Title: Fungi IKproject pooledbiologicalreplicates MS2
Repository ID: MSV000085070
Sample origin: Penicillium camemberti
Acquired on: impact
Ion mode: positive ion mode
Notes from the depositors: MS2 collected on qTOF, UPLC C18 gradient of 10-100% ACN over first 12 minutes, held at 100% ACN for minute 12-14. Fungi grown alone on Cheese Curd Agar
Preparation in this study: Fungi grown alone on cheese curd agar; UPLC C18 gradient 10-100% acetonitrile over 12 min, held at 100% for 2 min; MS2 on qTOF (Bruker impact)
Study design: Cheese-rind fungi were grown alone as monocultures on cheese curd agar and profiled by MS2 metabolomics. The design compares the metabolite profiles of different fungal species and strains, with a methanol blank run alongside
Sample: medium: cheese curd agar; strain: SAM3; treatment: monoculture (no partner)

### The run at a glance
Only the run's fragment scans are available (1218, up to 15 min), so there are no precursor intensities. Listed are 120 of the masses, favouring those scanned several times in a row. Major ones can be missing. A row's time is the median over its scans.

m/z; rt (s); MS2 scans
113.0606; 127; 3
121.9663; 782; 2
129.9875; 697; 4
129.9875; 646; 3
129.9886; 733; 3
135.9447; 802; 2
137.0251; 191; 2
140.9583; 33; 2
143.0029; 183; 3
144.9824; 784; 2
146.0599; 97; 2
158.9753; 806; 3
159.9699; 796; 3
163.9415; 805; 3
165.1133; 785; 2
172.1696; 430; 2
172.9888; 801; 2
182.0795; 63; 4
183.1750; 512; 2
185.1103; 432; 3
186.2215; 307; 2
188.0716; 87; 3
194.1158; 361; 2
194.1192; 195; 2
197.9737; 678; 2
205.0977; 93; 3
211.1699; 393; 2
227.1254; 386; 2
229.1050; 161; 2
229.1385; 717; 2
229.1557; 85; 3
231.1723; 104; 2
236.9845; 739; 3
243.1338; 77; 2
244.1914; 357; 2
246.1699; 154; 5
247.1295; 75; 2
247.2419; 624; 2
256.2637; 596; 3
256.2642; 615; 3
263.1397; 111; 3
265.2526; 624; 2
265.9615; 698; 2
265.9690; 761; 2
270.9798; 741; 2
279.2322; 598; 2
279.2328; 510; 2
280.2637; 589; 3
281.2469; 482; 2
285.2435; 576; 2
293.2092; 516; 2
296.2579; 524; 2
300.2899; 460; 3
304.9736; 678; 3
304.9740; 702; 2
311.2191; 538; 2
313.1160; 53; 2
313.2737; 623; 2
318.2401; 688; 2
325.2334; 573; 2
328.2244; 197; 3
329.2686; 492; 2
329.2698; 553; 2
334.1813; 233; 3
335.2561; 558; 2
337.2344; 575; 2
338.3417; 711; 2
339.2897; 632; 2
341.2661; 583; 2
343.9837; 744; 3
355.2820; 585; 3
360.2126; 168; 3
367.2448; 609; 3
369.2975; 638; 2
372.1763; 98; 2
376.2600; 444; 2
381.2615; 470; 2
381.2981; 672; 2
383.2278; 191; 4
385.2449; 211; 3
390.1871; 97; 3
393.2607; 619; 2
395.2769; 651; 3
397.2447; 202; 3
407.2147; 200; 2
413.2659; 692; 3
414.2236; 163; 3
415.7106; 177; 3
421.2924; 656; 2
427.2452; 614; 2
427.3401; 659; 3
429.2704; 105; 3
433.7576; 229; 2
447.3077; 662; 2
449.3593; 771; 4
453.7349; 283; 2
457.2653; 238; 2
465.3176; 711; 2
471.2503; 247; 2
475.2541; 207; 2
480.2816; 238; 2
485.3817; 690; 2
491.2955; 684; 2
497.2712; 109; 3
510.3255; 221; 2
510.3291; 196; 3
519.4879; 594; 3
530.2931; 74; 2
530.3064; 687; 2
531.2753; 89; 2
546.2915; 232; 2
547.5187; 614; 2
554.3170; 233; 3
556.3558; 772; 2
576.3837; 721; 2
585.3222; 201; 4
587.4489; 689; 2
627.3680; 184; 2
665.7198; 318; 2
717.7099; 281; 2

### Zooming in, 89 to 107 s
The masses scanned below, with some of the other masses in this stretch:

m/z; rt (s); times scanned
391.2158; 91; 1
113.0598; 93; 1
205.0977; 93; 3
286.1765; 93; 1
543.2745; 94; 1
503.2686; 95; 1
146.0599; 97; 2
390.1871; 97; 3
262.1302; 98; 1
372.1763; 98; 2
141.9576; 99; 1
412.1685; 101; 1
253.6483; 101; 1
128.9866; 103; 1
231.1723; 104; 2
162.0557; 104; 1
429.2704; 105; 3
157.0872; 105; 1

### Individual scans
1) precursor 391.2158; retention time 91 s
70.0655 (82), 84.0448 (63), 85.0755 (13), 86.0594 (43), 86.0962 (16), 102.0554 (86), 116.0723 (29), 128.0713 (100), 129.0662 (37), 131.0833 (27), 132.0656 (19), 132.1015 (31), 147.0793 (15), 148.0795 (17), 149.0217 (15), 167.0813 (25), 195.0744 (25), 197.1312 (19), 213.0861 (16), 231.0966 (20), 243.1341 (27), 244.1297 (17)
Fragments with one fitting formula: 132.0656 C5H10NO3+, 129.0662 C5H9N2O2+, 102.0554 C4H8NO2+, 86.0962 C5H12N+, 86.0594 C4H8NO+, 85.0755 C4H9N2+, 84.0448 C4H6NO+, 70.0655 C4H8N+. Often a marker: 86.0962 (leucine or isoleucine immonium), 84.0448 (glutamate or glutamine fragment), 70.0655 (proline immonium); isomers are possible. Formula: undetermined. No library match.

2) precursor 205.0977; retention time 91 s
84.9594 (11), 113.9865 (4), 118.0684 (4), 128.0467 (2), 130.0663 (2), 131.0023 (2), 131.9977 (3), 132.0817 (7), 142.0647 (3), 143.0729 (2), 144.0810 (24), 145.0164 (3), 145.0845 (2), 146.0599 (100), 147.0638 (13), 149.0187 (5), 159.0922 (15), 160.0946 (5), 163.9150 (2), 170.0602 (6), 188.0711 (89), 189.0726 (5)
[M+H]+ of C11H12N2O2. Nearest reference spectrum Tryptophan, NC(Cc1c[nH]c2ccccc12)C(=O)O; the fit is partial, so an isomer is as likely. The isomer O=C(O)CNCc1c[nH]c2ccccc12 fits about as well.
Peak formulas, by exact mass: m/z 130.0663 C9H8N+ (loss of C2H5NO2); m/z 132.0817 C9H10N+ (loss of C2H3NO2); m/z 142.0647 C10H8N+ (loss of CH5NO2); m/z 144.0810 C10H10N+ (loss of CH3NO2); m/z 146.0599 C9H8NO+ (loss of C2H5NO); m/z 159.0922 C10H11N2+ (loss of CH2O2); m/z 170.0602 C11H8NO+ (loss of H2O + NH3); m/z 188.0711 C11H10NO2+ (loss of NH3)

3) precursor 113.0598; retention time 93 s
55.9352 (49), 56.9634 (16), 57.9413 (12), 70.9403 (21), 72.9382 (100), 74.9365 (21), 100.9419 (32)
Ion C6H9O2+, likely [M+H]+ of C6H8O2; structure open. Much of the strong signal is not assigned to this ion.

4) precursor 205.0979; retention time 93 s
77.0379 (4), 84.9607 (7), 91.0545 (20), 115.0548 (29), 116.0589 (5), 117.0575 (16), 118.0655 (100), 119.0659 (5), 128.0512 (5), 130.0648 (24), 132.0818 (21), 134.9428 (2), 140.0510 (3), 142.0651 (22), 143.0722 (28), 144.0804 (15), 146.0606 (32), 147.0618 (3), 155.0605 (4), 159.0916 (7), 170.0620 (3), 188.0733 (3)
Level 2: Tryptophan | C11H12N2O2 | [M+H]+ | NC(Cc1c[nH]c2ccccc12)C(=O)O Stereochemistry is not determined.
Peak formulas, by exact mass: m/z 91.0545 C7H7+; m/z 115.0548 C9H7+ (loss of C2H6N2O2); m/z 117.0575 C8H7N+•; m/z 118.0655 C8H8N+ (*c1c[nH]c2ccccc12); m/z 130.0648 C9H8N+ indolylmethyl (quinolinium); m/z 132.0818 C9H10N+ (*Cc1c[nH]c2ccccc12); m/z 140.0510 C10H6N+; m/z 142.0651 C10H8N+ (loss of CH5NO2); m/z 144.0804 C10H10N+ (loss of CH3NO2); m/z 146.0606 C9H8NO+ (loss of C2H5NO); m/z 155.0605 C10H7N2+; m/z 159.0916 C10H11N2+ tryptophan immonium

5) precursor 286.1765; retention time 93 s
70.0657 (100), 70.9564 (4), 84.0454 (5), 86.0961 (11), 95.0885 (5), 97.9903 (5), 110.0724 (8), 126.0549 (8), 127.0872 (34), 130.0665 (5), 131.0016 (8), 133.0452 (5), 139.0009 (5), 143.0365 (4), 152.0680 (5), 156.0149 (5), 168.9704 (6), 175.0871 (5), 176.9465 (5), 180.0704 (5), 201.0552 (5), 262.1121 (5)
Ion C13H24N3O4+, likely [M+H]+ of C13H23N3O4; structure open.
Chance of each structure for C13H23N3O4 [M+H]+: Gly-Pro-Ile, CCC(C)C(NC(=O)C1CCCN1C(=O)CN)C(=O)O 31%; Gly-Pro-Leu, CC(C)CC(NC(=O)C1CCCN1C(=O)CN)C(=O)O 13%; Ile-Pro-Gly, CCC(C)C(N)C(=O)N1CCCC1C(=O)NCC(=O)O 6%; Pro-Gly-Ile, CCC(C)C(NC(=O)CNC(=O)C1CCCN1)C(=O)O 5%; something else 45%
Peak formulas, by exact mass: m/z 70.0657 C4H8N+; m/z 84.0454 C4H6NO+; m/z 86.0961 C5H12N+; m/z 110.0724 C5H8N3+; m/z 126.0549 C6H8NO2+; m/z 127.0872 C6H11N2O+; m/z 130.0665 C9H8N+; m/z 152.0680 C3H10N3O4+; m/z 175.0871 C10H11N2O+

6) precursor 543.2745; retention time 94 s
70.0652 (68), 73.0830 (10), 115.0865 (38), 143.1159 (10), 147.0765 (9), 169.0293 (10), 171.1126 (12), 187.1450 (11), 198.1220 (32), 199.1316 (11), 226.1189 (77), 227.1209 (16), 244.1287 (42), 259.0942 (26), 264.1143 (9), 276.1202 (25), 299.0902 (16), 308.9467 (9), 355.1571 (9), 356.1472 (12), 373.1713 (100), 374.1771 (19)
Tentative composition C23H39N6O9+. This scan alone may not settle the call.
Chance of each structure for C23H38N6O9 [M+H]+: CCC(C)C(NC(=O)CN)C(=O)N1CCCC1C(=O)NC(CCC(N)=O)C(=O)NC(CCC(=O)O)C(=O)O (in silico) 7%; CC(C)CC(NC(=O)CN)C(=O)N1CCCC1C(=O)NC(CCC(N)=O)C(=O)NC(CCC(=O)O)C(=O)O (in silico) 5%; something else 88%
Peak formulas, by exact mass: m/z 70.0652 C4H8N+; m/z 115.0865 C5H11N2O+; m/z 147.0765 C5H11N2O3+; m/z 171.1126 C8H15N2O2+; m/z 187.1450 C9H19N2O2+; m/z 198.1220 C7H14N6O+•; m/z 199.1316 C7H15N6O+; m/z 226.1189 C10H16N3O3+; m/z 264.1143 C16H14N3O+; m/z 276.1202 C10H18N3O6+; m/z 299.0902 C12H15N2O7+; m/z 356.1472 C15H22N3O7+

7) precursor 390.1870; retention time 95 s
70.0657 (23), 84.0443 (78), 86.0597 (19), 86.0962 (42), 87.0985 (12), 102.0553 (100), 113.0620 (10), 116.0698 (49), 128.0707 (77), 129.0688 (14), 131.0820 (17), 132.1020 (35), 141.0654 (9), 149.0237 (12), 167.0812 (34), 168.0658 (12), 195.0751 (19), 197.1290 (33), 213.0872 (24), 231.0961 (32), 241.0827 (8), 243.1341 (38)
[M+H]+ of C16H27N3O8; a weak lead is Glu-Glu-Ile, CCC(C)C(NC(=O)C(CCC(=O)O)NC(=O)C(N)CCC(=O)O)C(=O)O or something close to it. This scan alone may not settle the call.
Peak formulas, by exact mass: m/z 70.0657 C4H8N+; m/z 84.0443 C4H6NO+; m/z 86.0597 C4H8NO+; m/z 86.0962 C5H12N+; m/z 102.0553 C4H8NO2+; m/z 128.0707 C6H10NO2+; m/z 131.0820 C5H11N2O2+; m/z 132.1020 C6H14NO2+; m/z 141.0654 C6H9N2O2+; m/z 149.0237 C8H5O3+; m/z 167.0812 C8H11N2O2+; m/z 168.0658 C8H10NO3+; m/z 197.1290 C10H17N2O2+; m/z 213.0872 C9H13N2O4+; m/z 241.0827 C10H13N2O5+; m/z 243.1341 C11H19N2O4+

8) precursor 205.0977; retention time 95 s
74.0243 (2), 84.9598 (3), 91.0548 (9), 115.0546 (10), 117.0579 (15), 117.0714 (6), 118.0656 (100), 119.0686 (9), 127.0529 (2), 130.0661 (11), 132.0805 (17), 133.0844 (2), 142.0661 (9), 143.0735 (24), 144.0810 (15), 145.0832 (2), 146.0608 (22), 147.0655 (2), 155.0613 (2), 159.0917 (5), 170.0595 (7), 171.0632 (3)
Level 2: Tryptophan | C11H12N2O2 | [M+H]+ | [nH]1cc(CC(N)C(=O)O)c2ccccc12 No standard was run, so an isomer is possible.
Peak formulas, by exact mass: m/z 74.0243 C2H4NO2+; m/z 91.0548 C7H7+; m/z 115.0546 C9H7+ (loss of C2H6N2O2); m/z 117.0579 C8H7N+•; m/z 118.0656 C8H8N+ (*c1c[nH]c2ccccc12); m/z 130.0661 C9H8N+ indolylmethyl (quinolinium); m/z 132.0805 C9H10N+ (*Cc1c[nH]c2ccccc12); m/z 142.0661 C10H8N+ (loss of CH5NO2); m/z 143.0735 C10H9N+•; m/z 144.0810 C10H10N+ (loss of CH3NO2); m/z 146.0608 C9H8NO+ (loss of C2H5NO); m/z 155.0613 C10H7N2+; m/z 159.0917 C10H11N2+ tryptophan immonium; m/z 170.0595 C11H8NO+ (loss of H2O + NH3)

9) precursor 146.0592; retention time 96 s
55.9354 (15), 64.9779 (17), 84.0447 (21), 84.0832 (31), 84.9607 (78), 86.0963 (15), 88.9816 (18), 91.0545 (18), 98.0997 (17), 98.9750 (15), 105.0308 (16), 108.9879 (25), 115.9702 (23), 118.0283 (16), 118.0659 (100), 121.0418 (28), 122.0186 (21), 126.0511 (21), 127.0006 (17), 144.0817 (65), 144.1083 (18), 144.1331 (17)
Composition C9H8NO+; not identified further. Possibly formed in the source. Much of the strong signal is not assigned to this ion.

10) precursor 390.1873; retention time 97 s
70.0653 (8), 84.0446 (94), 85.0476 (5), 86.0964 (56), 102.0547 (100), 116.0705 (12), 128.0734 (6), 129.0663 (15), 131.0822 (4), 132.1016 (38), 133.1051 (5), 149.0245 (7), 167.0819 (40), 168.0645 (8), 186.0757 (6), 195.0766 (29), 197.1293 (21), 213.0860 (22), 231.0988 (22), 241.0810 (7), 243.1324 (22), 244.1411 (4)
[M+H]+ of C16H27N3O8; a weak lead is Glu-Glu-Ile, CCC(C)C(NC(=O)C(CCC(=O)O)NC(=O)C(N)CCC(=O)O)C(=O)O or something close to it.
Peak formulas, by exact mass: m/z 70.0653 C4H8N+; m/z 84.0446 C4H6NO+; m/z 86.0964 C5H12N+; m/z 102.0547 C4H8NO2+; m/z 116.0705 C5H10NO2+; m/z 129.0663 C5H9N2O2+; m/z 131.0822 C5H11N2O2+; m/z 132.1016 C6H14NO2+; m/z 149.0245 C8H5O3+; m/z 167.0819 C8H11N2O2+; m/z 186.0757 C8H12NO4+; m/z 195.0766 C9H11N2O3+; m/z 197.1293 C10H17N2O2+; m/z 231.0988 C9H15N2O5+

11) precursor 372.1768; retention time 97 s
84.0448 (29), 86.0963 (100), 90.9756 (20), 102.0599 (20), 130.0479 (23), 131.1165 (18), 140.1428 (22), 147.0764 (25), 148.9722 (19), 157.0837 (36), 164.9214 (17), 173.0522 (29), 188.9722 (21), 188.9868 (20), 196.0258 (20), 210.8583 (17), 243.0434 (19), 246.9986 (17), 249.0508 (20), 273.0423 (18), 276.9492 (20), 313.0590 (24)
Composition C16H26N3O7+; not identified further. This ion alone may not settle the call.

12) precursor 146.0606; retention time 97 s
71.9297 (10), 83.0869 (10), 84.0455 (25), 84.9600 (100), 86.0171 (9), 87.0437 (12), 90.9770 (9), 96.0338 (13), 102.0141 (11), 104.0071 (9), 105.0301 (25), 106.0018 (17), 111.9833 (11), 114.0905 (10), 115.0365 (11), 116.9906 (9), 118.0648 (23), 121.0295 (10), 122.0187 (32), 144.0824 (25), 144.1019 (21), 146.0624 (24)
Tentative composition C9H8NO+. Possibly formed in the source. Much of the strong signal is not assigned to this ion.

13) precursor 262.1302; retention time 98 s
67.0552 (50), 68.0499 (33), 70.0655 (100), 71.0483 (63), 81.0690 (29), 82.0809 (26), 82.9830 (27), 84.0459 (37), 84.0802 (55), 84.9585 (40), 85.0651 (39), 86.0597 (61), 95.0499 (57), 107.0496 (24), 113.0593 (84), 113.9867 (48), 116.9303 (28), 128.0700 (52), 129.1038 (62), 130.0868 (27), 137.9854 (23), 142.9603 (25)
Fragments with one fitting formula: 129.1038 C6H13N2O+, 95.0499 C6H7O+, 86.0597 C4H8NO+, 84.0802 C5H10N+, 70.0655 C4H8N+, 68.0499 C4H6N+, 67.0552 C5H7+. Often a marker: 84.0802 (lysine or pipecolate immonium), 70.0655 (proline immonium); isomers are possible. Candidate ion formulas, none certain: C12H16N5O2+ 0.43. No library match.

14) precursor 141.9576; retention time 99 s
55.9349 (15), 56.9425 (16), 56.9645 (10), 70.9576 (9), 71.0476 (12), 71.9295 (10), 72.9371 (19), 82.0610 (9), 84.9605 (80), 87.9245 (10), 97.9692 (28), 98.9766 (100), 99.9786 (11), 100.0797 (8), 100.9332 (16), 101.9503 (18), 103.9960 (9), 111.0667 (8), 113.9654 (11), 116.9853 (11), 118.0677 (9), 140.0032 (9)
Neutral losses: CO2 to 97.9692. Formula: undetermined. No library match.

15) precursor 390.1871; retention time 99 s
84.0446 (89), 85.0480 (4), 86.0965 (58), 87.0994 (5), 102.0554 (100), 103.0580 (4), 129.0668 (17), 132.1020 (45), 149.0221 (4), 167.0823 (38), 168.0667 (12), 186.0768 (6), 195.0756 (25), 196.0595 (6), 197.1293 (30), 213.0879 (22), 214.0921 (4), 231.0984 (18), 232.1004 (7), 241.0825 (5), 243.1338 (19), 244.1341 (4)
[M+H]+ of C16H27N3O8; a weak lead is Glu-Glu-Leu, CC(C)CC(NC(=O)C(CCC(=O)O)NC(=O)C(N)CCC(=O)O)C(=O)O or something close to it.
Chance of each structure for C16H27N3O8 [M+H]+: Glu-Glu-Leu, CC(C)CC(NC(=O)C(CCC(=O)O)NC(=O)C(N)CCC(=O)O)C(=O)O 34%; Glu-Glu-Ile, CCC(C)C(NC(=O)C(CCC(=O)O)NC(=O)C(N)CCC(=O)O)C(=O)O 10%; something else 56%
Peak formulas, by exact mass: m/z 84.0446 C4H6NO+; m/z 86.0965 C5H12N+; m/z 102.0554 C4H8NO2+; m/z 129.0668 C5H9N2O2+; m/z 132.1020 C6H14NO2+; m/z 167.0823 C8H11N2O2+; m/z 168.0667 C8H10NO3+; m/z 186.0768 C8H12NO4+; m/z 197.1293 C10H17N2O2+; m/z 213.0879 C9H13N2O4+; m/z 231.0984 C9H15N2O5+; m/z 241.0825 C10H13N2O5+; m/z 243.1338 C11H19N2O4+; m/z 244.1341 C15H18NO2+

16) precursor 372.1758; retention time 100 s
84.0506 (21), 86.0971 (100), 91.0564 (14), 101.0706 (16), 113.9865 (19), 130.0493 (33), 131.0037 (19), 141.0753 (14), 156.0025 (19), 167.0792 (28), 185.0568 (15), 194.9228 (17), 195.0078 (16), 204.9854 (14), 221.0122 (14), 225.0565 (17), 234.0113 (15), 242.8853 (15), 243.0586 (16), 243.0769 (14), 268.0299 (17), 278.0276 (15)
Composition C16H26N3O7+; not identified further. This ion alone may not settle the call.
Peak formulas, by exact mass: m/z 86.0971 C5H12N+; m/z 101.0706 C4H9N2O+; m/z 130.0493 C5H8NO3+; m/z 185.0568 C7H9N2O4+; m/z 225.0565 C14H9O3+; m/z 243.0769 C13H11N2O3+

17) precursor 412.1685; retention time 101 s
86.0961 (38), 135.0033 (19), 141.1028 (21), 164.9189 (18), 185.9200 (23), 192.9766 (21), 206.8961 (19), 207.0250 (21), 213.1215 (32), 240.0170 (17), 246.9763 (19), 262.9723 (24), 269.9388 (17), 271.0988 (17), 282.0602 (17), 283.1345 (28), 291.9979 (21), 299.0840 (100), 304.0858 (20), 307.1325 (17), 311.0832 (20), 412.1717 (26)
Comes out with scan 7, and the two masses fit one molecule, C16H27N3O8, as [M+H]+ there and [M+Na]+ here. The ion is then C16H27N3NaO8+.

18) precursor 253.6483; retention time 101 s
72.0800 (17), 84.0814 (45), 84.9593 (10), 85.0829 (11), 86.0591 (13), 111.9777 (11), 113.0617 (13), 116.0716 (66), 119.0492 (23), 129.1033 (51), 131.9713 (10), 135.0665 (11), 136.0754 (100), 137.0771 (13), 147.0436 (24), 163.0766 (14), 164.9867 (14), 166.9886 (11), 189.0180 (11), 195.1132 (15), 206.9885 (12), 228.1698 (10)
Formula: undetermined. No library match.

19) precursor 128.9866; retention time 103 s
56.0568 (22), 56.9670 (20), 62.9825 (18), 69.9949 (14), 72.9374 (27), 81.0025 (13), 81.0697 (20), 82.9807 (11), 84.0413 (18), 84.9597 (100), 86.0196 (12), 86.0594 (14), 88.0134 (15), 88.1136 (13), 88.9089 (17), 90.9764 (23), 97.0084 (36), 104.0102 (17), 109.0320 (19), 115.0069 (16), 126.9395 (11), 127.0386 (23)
Neutral losses: CH2O2 to 82.9807. Formula: undetermined. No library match.

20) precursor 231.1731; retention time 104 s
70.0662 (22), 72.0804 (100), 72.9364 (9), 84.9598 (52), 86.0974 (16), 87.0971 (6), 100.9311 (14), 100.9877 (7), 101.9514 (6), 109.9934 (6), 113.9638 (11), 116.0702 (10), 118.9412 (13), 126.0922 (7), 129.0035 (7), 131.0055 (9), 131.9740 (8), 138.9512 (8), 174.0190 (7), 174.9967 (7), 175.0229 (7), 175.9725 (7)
Fragments with one fitting formula: 126.0922 C7H12NO+, 86.0974 C5H12N+, 70.0662 C4H8N+. Often a marker: 86.0974 (leucine or isoleucine immonium), 70.0662 (proline immonium); isomers are possible. Formula: undetermined. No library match.

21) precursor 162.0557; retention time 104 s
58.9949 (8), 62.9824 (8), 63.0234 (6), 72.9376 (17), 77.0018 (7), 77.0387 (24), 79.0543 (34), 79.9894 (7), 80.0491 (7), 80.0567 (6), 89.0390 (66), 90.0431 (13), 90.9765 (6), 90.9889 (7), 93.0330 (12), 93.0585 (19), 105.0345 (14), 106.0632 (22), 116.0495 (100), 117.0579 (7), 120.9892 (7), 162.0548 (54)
Ion C9H8NO2+, likely [M+H]+ of C9H7NO2; structure open.
Chance of each structure for C9H7NO2 [M+H]+: 3,4-dihydroxyquinoline, Oc1cnc2ccccc2c1O 19%; 3-hydroxy-1H-quinolin-2-one, O=c1[nH]c2ccccc2cc1O 8%; Jineol, Oc1cnc2c(O)cccc2c1 5%; something else 68%
Peak formulas, by exact mass: m/z 63.0234 C5H3+ (loss of C4H5NO2); m/z 77.0387 C6H5+ (loss of C3H3NO2); m/z 79.0543 C6H7+ (loss of C3HNO2); m/z 80.0491 C5H6N+ (loss of C4H2O2); m/z 89.0390 C7H5+ (loss of C2H3NO2); m/z 93.0330 C6H5O+ (loss of C3H3NO); m/z 93.0585 C6H7N+•; m/z 105.0345 C7H5O+ (loss of C2H3NO); m/z 116.0495 C8H6N+ (loss of CH2O2); m/z 162.0548 precursor

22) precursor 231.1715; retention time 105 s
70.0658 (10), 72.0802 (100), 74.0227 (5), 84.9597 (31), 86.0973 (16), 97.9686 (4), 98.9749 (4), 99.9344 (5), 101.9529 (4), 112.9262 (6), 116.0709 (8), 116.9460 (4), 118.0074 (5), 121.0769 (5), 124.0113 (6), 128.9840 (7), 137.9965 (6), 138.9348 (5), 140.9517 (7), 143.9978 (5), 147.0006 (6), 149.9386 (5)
Ion C11H23N2O3+, likely [M+H]+ of C11H22N2O3; structure open.
Chance of each structure for C11H22N2O3 [M+H]+: Valylleucine, CC(C)CC(NC(=O)C(N)C(C)C)C(=O)O 14%; ValylIsoleucine, CCC(C)C(NC(=O)C(N)C(C)C)C(=O)O 4%; something else 82%
Peak formulas, by exact mass: m/z 70.0658 C4H8N+; m/z 72.0802 C4H10N+; m/z 86.0973 C5H12N+; m/z 116.0709 C5H10NO2+; m/z 121.0769 C7H9N2+

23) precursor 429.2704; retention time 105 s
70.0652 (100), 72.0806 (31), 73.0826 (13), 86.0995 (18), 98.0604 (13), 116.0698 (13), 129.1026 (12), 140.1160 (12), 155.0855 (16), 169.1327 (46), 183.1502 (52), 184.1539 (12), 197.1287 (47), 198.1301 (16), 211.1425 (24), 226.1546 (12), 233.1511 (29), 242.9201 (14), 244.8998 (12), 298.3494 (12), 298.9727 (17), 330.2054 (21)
Tentative composition C20H37N4O6+. This spectrum alone may not be enough to confirm it.
Peak formulas, by exact mass: m/z 70.0652 C4H8N+; m/z 72.0806 C4H10N+; m/z 98.0604 C5H8NO+; m/z 129.1026 C6H13N2O+; m/z 155.0855 C12H11+; m/z 183.1502 C10H19N2O+; m/z 197.1287 C10H17N2O2+; m/z 226.1546 C11H20N3O2+; m/z 233.1511 C10H21N2O4+

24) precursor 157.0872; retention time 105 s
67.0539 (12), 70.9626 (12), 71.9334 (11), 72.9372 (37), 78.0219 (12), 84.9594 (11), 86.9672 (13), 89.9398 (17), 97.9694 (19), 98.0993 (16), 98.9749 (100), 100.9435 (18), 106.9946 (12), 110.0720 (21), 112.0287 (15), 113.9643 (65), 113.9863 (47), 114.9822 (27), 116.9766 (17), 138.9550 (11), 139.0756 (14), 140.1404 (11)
Neutral losses: C2H7N to 112.0287. Fragments with one fitting formula: 67.0539 C5H7+. Formula: undetermined. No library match.

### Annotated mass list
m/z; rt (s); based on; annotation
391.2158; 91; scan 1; no label
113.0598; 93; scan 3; probably C6H8O2 [M+H]+ (the spectrum may be mixed)
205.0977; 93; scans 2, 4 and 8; putatively Tryptophan, C11H12N2O2 [M+H]+
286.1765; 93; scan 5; probably C13H23N3O4 [M+H]+
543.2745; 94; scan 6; tentatively C23H39N6O9+
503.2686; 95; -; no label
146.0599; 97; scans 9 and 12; probably C9H8NO+ (the spectrum may be mixed)
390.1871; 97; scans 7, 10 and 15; tentatively Glu-Glu-Ile or an isomer, C16H27N3O8 [M+H]+
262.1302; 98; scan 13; no label
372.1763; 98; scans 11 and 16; probably C16H26N3O7+
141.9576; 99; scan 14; no label
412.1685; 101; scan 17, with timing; probably [M+Na]+ of the molecule that gives 390.1871 (tentatively Glu-Glu-Ile or an isomer)
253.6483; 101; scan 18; no label
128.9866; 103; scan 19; no label
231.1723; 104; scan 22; probably C11H22N2O3 [M+H]+
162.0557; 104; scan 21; probably C9H7NO2 [M+H]+
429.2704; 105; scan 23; tentatively C20H37N4O6+
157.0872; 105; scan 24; no label

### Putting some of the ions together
- At 97 s, 2 masses probably come from one molecule, tentatively Glu-Glu-Ile or an isomer (C16H27N3O8): 390.1871 [M+H]+ and 412.1685 [M+Na]+.